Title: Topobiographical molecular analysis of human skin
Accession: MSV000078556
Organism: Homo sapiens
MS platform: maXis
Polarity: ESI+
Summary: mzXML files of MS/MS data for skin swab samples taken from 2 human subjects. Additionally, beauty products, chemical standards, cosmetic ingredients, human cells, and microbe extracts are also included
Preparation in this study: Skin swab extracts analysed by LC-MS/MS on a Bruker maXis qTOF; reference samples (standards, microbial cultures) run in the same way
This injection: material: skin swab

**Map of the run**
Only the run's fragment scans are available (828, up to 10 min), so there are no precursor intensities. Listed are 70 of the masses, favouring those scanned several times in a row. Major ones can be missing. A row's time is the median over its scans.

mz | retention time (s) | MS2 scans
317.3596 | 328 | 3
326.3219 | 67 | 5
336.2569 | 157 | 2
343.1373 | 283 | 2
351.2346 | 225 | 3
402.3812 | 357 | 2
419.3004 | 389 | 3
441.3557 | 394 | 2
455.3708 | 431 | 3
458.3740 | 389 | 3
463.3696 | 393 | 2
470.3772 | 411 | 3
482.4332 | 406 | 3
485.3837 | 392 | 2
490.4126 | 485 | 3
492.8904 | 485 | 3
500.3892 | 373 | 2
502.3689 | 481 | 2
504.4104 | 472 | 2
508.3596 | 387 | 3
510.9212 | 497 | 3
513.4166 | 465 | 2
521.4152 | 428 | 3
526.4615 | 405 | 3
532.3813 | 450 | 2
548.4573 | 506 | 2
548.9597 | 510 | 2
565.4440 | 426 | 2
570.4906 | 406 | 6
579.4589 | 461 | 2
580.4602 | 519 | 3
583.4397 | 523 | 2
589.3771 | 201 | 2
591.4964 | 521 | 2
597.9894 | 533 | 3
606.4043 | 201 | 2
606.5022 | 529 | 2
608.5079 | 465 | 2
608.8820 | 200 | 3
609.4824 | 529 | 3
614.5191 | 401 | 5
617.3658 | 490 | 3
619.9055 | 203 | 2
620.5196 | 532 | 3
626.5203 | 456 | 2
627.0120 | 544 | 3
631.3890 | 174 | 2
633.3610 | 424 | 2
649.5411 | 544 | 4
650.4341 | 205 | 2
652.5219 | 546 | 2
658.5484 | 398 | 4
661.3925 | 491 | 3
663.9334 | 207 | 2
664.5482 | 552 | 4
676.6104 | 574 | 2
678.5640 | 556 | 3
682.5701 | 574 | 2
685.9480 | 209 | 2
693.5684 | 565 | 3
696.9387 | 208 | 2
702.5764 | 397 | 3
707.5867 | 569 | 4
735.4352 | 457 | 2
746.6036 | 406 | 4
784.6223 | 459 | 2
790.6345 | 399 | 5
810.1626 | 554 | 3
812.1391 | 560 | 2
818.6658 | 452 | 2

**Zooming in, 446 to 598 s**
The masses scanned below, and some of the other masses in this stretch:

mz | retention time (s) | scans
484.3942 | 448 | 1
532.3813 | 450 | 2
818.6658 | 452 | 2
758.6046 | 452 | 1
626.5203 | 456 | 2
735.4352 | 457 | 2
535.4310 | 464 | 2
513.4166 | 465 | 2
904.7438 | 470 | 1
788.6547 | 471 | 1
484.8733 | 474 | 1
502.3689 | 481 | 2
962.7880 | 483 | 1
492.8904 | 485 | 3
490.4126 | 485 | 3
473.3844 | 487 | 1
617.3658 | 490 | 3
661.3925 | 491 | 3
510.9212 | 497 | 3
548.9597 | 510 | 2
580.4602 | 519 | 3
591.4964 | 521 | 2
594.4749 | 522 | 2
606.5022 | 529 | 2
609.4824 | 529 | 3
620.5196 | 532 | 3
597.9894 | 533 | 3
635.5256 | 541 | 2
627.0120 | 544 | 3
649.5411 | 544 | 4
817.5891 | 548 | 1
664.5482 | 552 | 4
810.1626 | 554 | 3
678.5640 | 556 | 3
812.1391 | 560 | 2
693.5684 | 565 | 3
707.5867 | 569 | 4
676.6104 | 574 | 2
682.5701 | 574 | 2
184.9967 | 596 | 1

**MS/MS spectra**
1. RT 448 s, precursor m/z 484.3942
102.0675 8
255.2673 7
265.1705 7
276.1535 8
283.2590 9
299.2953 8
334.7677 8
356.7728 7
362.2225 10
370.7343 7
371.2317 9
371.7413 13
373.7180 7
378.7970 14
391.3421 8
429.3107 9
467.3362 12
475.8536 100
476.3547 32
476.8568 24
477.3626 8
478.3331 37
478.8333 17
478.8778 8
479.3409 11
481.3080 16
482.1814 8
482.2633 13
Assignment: Best ion formula, uncertain: C28H54NO5+. A better scan would help confirm this. Some main peaks are unassigned, so the spectrum may be mixed.

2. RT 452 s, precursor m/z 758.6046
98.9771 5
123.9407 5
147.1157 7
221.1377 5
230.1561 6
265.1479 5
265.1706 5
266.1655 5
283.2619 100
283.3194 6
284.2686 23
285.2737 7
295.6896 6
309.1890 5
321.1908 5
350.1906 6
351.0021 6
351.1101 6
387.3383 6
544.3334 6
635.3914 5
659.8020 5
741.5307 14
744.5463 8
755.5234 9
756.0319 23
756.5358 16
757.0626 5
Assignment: A weak lead: PE 38:0, C43H86NO8P, [M+H-H2O]+. A better scan would help confirm this. (p = 0.69).
Peak formulas, by exact mass:
  283.2619 C18H35O2+
  147.1157 C11H15+

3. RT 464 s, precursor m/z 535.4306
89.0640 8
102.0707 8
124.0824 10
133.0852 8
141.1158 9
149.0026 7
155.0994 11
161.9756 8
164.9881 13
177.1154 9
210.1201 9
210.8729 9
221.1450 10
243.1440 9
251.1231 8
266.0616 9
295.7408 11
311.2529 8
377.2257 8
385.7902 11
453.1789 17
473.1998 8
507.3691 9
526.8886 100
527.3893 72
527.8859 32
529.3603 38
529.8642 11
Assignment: Best ion formula, uncertain: C28H59N2O7+. Another ion of the same compound would help confirm this. Some main peaks are unassigned, so the spectrum may be mixed.

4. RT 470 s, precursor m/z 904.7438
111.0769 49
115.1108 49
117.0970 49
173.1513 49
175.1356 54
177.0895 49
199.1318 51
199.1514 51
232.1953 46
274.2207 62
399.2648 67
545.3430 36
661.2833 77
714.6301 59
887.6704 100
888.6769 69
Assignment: Best ion formula, uncertain: C58H98NO6+.

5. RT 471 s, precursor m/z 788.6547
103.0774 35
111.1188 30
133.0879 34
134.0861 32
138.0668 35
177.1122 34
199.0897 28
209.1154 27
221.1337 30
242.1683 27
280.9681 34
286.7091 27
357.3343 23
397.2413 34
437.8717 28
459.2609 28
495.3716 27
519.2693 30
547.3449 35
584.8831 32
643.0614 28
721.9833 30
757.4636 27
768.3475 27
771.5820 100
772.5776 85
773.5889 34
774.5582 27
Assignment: Best ion formula, uncertain: C45H91NO7P+.

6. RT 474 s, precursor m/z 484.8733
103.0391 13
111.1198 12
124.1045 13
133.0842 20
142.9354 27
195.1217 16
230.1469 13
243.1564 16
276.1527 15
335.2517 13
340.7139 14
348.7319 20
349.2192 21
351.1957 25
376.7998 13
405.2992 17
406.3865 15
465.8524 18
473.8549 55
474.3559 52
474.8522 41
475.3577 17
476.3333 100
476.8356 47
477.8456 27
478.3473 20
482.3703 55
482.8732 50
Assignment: Likely inorganic or metal-containing ion. A better scan would help confirm this. (p = 0.78)

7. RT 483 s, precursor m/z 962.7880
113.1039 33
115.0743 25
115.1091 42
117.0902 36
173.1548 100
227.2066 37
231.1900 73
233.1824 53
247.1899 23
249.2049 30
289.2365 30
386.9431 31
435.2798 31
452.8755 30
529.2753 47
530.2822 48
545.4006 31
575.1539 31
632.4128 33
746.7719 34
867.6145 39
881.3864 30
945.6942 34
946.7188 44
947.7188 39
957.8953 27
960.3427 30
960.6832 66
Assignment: Best ion formula, uncertain: C54H108NO12+. Another ion of the same compound would help confirm this.

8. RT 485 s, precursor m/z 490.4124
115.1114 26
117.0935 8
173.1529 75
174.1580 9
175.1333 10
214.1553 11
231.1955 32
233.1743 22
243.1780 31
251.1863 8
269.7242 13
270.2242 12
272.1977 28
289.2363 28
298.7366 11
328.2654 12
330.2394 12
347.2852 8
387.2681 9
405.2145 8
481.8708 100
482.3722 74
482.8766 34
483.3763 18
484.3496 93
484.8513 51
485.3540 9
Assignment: Best ion formula, uncertain: C27H56NO6+. A better scan would help confirm this. Some main peaks are unassigned, so the spectrum may be mixed.

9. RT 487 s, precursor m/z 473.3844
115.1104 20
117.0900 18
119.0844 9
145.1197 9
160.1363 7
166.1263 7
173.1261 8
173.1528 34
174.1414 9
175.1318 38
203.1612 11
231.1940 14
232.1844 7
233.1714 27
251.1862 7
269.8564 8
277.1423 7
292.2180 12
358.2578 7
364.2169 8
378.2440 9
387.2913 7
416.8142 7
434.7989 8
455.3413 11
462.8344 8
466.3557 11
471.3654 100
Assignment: Best ion formula, uncertain: C27H53O6+. (p = 0.61).
Peak formulas, by exact mass:
  251.1862 C12H27O5+
  233.1714 C12H25O4+
  231.1940 C13H27O3+
  203.1612 C11H23O3+
  175.1318 C9H19O3+
  173.1528 C10H21O2+
  145.1197 C8H17O2+
  119.0844 C9H11+
  117.0900 C6H13O2+
  115.1104 C7H15O+

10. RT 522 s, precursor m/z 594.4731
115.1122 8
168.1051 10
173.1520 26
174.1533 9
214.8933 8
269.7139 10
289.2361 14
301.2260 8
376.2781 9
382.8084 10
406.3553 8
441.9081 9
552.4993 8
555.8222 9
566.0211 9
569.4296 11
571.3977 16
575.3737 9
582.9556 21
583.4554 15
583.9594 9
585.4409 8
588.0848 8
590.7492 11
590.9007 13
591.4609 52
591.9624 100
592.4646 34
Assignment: Best ion formula, uncertain: C35H64NO6+. Some main peaks are unassigned, so the spectrum may be mixed.

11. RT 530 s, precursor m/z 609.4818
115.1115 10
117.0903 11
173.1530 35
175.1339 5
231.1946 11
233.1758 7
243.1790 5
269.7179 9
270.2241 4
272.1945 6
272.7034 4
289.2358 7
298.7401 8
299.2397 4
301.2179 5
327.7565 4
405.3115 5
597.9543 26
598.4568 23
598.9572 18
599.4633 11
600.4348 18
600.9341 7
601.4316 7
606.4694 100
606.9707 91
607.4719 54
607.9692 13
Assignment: Best ion formula, uncertain: C35H65N2O6+. Another ion of the same compound would help confirm this.

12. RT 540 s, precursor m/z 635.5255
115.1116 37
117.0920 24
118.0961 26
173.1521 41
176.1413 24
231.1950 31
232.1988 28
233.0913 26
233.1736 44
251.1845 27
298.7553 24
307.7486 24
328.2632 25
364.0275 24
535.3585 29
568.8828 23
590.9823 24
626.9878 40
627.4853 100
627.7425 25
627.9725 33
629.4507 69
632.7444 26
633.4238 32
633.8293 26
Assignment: Best ion formula, uncertain: C39H71O6+. A better scan would help confirm this.

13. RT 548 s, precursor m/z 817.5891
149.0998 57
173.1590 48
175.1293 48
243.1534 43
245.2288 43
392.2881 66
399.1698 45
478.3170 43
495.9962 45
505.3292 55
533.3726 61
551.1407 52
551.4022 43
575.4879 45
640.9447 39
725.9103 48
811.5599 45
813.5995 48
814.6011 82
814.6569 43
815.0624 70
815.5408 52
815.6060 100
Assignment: Best ion formula, uncertain: C44H82NO12+. What was isolated is the M+1 isotope of that ion.

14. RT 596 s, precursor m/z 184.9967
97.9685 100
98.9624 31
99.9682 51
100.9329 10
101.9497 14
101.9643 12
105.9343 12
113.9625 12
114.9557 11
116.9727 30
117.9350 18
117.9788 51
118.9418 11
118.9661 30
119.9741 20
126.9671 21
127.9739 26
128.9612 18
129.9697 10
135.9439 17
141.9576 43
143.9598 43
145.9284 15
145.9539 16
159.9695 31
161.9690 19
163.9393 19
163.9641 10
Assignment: Likely inorganic or metal-containing ion. (p = 0.80)

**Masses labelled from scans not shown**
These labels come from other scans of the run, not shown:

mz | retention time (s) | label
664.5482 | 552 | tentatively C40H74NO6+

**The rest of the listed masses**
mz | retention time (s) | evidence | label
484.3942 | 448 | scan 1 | tentatively C28H54NO5+ (the spectrum may be mixed)
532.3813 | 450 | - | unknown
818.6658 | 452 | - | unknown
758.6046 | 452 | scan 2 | tentatively PE 38:0, C43H86NO8P [M+H-H2O]+
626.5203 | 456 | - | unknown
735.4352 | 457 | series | probably an ethoxylated polymer, one of a series with steps of C2H4O
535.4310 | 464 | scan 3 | tentatively C28H59N2O7+ (the spectrum may be mixed)
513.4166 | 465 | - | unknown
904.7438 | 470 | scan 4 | tentatively C58H98NO6+
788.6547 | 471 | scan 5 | tentatively C45H91NO7P+
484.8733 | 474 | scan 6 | probably an inorganic or metal-containing ion
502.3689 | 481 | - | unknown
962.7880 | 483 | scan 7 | tentatively C54H108NO12+
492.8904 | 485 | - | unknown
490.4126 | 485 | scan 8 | tentatively C27H56NO6+ (the spectrum may be mixed)
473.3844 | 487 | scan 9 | tentatively C27H53O6+
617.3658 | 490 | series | probably an ethoxylated polymer, one of a series with steps of C2H4O
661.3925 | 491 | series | probably an ethoxylated polymer, one of a series with steps of C2H4O
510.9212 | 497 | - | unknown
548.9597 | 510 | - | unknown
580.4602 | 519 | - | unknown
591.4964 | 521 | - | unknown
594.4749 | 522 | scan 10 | tentatively C35H64NO6+ (the spectrum may be mixed)
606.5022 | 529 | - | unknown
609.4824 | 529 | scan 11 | tentatively C35H65N2O6+
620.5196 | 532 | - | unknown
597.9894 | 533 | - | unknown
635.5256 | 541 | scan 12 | tentatively C39H71O6+
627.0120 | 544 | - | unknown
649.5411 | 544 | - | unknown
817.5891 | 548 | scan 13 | perhaps an isotope peak of C44H82NO12+
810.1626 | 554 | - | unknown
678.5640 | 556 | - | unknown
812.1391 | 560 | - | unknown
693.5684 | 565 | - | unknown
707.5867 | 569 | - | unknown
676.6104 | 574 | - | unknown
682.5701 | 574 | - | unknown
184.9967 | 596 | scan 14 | probably an inorganic or metal-containing ion